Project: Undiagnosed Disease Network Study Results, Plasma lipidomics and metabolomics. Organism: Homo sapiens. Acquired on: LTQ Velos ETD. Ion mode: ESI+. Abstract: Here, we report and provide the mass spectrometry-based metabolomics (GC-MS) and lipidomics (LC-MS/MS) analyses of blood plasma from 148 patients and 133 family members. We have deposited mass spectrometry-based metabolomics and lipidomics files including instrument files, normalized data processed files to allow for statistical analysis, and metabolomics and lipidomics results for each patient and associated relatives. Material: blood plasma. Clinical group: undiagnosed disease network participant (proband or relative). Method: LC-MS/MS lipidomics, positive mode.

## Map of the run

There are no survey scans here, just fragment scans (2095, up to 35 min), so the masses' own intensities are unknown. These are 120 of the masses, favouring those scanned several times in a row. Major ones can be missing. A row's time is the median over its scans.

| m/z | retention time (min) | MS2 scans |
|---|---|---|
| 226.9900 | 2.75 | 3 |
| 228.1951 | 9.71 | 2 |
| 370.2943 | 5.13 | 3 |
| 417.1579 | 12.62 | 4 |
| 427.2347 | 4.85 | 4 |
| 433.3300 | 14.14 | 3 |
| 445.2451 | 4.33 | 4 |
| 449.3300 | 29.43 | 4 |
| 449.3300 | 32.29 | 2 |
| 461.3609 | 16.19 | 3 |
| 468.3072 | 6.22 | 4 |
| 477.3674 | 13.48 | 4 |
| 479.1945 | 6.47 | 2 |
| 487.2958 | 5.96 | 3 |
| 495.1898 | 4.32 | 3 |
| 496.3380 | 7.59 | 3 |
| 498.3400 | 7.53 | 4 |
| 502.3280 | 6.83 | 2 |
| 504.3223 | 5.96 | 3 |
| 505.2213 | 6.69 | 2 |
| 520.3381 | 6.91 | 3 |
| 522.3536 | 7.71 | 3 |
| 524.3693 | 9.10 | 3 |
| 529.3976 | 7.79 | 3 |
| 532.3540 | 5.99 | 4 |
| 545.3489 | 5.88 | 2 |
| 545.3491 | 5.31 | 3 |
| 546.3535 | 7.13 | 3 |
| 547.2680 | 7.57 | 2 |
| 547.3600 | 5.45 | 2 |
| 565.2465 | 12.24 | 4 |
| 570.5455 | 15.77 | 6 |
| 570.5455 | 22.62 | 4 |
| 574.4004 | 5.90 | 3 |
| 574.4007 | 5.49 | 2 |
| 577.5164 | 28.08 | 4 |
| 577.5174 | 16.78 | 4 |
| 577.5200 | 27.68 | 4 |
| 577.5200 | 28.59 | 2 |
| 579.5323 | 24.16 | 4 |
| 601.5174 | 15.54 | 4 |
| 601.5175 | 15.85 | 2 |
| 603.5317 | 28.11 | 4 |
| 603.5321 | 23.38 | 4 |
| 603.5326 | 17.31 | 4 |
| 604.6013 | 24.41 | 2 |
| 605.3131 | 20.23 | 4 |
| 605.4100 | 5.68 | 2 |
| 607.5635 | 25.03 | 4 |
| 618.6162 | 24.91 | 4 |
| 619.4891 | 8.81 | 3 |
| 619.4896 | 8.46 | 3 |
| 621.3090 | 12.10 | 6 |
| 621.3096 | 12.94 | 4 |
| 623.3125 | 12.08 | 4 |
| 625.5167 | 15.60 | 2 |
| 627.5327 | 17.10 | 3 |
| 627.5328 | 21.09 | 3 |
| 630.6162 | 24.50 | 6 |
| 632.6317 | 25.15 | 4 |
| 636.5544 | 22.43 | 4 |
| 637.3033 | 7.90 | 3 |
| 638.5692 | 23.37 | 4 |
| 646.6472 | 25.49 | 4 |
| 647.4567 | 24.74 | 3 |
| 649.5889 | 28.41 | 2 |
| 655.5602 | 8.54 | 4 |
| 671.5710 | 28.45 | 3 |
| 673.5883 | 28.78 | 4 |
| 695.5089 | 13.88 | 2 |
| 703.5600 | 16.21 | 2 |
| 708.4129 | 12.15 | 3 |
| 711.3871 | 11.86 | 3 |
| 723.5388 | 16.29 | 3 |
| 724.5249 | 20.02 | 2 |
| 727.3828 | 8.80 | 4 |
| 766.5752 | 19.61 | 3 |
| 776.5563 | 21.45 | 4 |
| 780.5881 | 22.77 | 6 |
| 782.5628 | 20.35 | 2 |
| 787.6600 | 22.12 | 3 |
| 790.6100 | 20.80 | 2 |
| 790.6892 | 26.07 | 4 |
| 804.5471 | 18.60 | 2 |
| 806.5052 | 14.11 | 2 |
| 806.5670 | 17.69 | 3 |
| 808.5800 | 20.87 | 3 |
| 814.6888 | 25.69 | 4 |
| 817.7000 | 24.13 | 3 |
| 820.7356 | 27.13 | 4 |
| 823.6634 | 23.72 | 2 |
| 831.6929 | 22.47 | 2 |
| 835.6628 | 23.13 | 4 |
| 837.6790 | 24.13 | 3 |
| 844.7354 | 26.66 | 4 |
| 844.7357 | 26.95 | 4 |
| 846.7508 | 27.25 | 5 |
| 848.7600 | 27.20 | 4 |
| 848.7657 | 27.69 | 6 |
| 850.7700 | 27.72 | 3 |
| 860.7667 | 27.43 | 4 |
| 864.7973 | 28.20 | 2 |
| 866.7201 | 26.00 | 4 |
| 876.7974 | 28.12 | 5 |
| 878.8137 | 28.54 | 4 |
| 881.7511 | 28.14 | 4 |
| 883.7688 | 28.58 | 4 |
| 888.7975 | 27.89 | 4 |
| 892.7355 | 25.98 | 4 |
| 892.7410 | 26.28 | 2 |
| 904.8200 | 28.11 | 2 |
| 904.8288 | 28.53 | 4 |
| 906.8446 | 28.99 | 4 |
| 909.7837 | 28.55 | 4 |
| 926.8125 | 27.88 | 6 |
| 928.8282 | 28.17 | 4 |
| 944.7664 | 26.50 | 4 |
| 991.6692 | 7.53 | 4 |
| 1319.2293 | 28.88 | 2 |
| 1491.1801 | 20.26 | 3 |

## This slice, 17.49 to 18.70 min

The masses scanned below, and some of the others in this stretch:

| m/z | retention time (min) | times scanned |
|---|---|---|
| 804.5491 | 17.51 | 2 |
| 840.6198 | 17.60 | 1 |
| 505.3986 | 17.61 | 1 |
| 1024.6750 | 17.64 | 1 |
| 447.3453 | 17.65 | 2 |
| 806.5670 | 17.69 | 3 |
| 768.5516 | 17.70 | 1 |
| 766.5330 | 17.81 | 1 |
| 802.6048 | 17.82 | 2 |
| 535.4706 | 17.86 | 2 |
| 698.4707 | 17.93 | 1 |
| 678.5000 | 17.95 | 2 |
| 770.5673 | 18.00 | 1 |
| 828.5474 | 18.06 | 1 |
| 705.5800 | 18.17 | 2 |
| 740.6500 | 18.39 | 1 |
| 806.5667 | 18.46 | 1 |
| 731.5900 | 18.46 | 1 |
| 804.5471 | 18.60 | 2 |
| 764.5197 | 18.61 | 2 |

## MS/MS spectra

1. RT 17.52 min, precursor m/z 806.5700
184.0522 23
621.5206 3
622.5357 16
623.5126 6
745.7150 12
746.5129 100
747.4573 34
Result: Tentative composition C46H81NO8P+. This scan alone may not settle the call. Confidence 0.71.
Assigned peaks: m/z 746.5129 C43H73NO7P+ (loss of C3H8O); m/z 623.5126 C38H72O4P+ (loss of C8H9NO4); m/z 622.5357 C45H68N+

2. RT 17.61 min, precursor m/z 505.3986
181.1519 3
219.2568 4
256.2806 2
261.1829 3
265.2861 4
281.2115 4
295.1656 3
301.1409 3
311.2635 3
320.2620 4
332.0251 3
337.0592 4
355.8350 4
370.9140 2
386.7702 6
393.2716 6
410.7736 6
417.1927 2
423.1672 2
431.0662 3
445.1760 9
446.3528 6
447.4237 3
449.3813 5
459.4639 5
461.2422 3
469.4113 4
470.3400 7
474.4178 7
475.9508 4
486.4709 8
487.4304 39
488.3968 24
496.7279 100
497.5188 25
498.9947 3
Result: Tentative composition C30H53N2O4+. This scan alone may not settle the call.

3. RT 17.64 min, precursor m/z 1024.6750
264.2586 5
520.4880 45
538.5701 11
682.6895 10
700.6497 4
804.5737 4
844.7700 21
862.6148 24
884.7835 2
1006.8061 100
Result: Tentative composition C52H98NO18+. This scan alone may not settle the call. Much of the strong signal is not assigned to this ion.

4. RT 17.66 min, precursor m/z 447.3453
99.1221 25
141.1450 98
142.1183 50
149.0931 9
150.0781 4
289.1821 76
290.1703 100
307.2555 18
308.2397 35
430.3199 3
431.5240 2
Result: Tentative composition C28H47O4+. This scan alone may not settle the call. Much of the strong signal is not assigned to this ion.

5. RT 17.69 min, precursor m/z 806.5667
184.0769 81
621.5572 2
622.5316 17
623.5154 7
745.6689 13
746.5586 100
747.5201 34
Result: Likely formula C46H80NO8P ([M+H]+, ion C46H81NO8P+). Confidence 0.85.
Assigned peaks: m/z 747.5201 C43H74NO7P+•; m/z 746.5586 C45H79O6P+•

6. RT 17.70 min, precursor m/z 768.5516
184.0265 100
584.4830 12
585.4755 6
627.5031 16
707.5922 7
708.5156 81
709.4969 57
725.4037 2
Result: Tentative composition C43H79NO8P+. This scan alone may not settle the call. Much of the strong signal is not assigned to this ion.

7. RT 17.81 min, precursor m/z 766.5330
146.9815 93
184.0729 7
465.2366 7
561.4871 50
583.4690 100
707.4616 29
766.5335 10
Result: Likely formula C41H78NO8P ([M+Na]+, ion C41H78NNaO8P+). Confidence 0.99. Likely class: Glycerophospholipids.
Assigned peaks: m/z 766.5335 C41H78NNaO8P+ precursor; m/z 707.4616 C38H69NaO8P+ (loss of C3H9N); m/z 561.4871 C36H65O4+; m/z 465.2366 C23H39NaO6P+; m/z 146.9815 C2H5NaO4P+

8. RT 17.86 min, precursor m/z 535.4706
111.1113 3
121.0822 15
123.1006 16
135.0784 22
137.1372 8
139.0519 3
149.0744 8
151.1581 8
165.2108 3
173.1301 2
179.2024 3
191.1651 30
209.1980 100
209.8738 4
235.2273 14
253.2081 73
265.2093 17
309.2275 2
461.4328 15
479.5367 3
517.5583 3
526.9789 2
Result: Composition C34H63O4+; not identified further. This scan alone may not settle the call.

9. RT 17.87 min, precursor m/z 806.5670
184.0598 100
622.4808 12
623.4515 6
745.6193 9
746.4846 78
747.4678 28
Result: Tentative composition C46H81NO8P+. Confidence 0.57.
Assigned peaks: m/z 746.4846 C43H71O8P+•; m/z 184.0598 C8H10NO4+

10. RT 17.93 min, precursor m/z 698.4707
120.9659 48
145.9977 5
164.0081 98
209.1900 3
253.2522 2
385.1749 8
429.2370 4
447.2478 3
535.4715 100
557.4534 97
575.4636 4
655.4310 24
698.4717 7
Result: Likely formula C36H70NO8P ([M+Na]+, ion C36H70NNaO8P+). Confidence 0.99. Likely class: Glycerophospholipids.
Assigned peaks: m/z 698.4717 C36H70NNaO8P+ precursor; m/z 655.4310 C34H65NaO8P+ (loss of C2H5N); m/z 557.4534 C34H62NaO4+ (loss of C2H8NO4P); m/z 535.4715 C34H63O4+ (loss of C2H7NNaO4P); m/z 385.1749 C17H31NaO6P+; m/z 164.0081 C2H8NNaO4P+; m/z 145.9977 C2H6NNaO3P+

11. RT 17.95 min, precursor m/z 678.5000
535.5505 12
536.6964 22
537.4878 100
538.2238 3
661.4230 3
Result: Tentative composition C44H69ClNO2+. This scan alone may not settle the call. Confidence 0.57.
Assigned peaks: m/z 537.4878 C37H63NO+•

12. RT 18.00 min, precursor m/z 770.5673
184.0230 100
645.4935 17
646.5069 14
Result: Tentative composition C43H81NO8P+. Confidence 0.74.
Assigned peaks: m/z 646.5069 C40H71O4P+•; m/z 184.0230 C7H6NO5+

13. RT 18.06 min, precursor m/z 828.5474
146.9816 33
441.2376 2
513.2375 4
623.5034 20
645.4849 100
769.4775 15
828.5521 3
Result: Likely formula C46H80NO8P ([M+Na]+, ion C46H80NNaO8P+). Confidence 0.98. Likely class: Glycerophospholipids.
Assigned peaks: m/z 828.5521 C46H80NNaO8P+ precursor; m/z 769.4775 C43H71NaO8P+ (loss of C3H9N); m/z 623.5034 C41H67O4+; m/z 513.2375 C27H39NaO6P+; m/z 146.9816 C2H5NaO4P+

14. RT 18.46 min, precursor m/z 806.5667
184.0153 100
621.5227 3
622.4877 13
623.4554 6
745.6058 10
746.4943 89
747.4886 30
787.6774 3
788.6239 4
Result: Likely formula C46H80NO8P ([M+H]+, ion C46H81NO8P+).

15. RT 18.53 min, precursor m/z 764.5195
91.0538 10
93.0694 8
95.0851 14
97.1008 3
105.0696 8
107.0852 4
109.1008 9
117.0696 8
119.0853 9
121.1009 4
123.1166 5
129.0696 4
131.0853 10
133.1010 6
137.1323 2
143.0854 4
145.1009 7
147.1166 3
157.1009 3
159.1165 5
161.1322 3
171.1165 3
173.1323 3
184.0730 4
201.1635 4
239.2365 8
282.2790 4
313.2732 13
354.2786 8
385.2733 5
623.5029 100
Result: PE 38:6, C43H74NO8P, [M+H]+; phosphatidylethanolamine by its class-specific fragments.
Assigned peaks: m/z 623.5029 C41H67O4+ (loss of C2H8NO4P); m/z 385.2733 C25H37O3+; m/z 354.2786 C24H36NO+; m/z 313.2732 C19H37O3+; m/z 239.2365 C16H31O+; m/z 159.1165 C12H15+; m/z 145.1009 C11H13+; m/z 143.0854 C11H11+; m/z 133.1010 C10H13+; m/z 131.0853 C10H11+; m/z 123.1166 C9H15+; m/z 121.1009 C9H13+; m/z 119.0853 C9H11+; m/z 117.0696 C9H9+; m/z 109.1008 C8H13+; m/z 107.0852 C8H11+; m/z 105.0696 C8H9+; m/z 95.0851 C7H11+; m/z 93.0694 C7H9+; m/z 91.0538 C7H7+

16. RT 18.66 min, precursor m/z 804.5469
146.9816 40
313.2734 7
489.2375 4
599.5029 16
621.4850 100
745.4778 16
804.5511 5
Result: Likely formula C44H80NO8P ([M+Na]+, ion C44H80NNaO8P+). Confidence 0.95. Likely class: Glycerophospholipids.
Assigned peaks: m/z 804.5511 C44H80NNaO8P+ precursor; m/z 745.4778 C41H71NaO8P+ (loss of C3H9N); m/z 599.5029 C39H67O4+; m/z 489.2375 C25H39NaO6P+; m/z 313.2734 C19H37O3+; m/z 146.9816 C2H5NaO4P+

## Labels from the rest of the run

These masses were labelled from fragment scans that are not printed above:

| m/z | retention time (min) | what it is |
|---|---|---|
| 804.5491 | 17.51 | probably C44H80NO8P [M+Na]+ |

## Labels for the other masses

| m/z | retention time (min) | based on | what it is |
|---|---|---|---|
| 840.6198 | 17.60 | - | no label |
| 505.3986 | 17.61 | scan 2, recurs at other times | tentatively C30H53N2O4+ (perhaps background, or a peak's tail) |
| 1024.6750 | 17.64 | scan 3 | tentatively C52H98NO18+ (the spectrum may be mixed) |
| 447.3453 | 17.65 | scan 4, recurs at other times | tentatively C28H47O4+ (the spectrum may be mixed) (perhaps background, or a peak's tail) |
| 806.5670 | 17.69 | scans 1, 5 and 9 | probably C46H80NO8P [M+H]+ |
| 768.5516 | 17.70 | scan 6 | tentatively C43H79NO8P+ (the spectrum may be mixed) |
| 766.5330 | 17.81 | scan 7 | probably C41H78NO8P [M+Na]+ |
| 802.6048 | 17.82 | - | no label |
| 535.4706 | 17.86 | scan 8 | probably C34H63O4+ |
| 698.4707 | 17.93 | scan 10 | probably C36H70NO8P [M+Na]+ |
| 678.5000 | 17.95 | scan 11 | tentatively C44H69ClNO2+ |
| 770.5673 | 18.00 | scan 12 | tentatively C43H81NO8P+ |
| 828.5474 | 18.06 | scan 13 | probably C46H80NO8P [M+Na]+ |
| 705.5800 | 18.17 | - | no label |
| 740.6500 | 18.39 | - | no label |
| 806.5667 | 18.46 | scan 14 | probably C46H80NO8P [M+H]+ |
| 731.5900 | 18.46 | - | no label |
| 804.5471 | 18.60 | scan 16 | probably C44H80NO8P [M+Na]+ |
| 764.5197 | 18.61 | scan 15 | PE 38:6, C43H74NO8P [M+H]+ |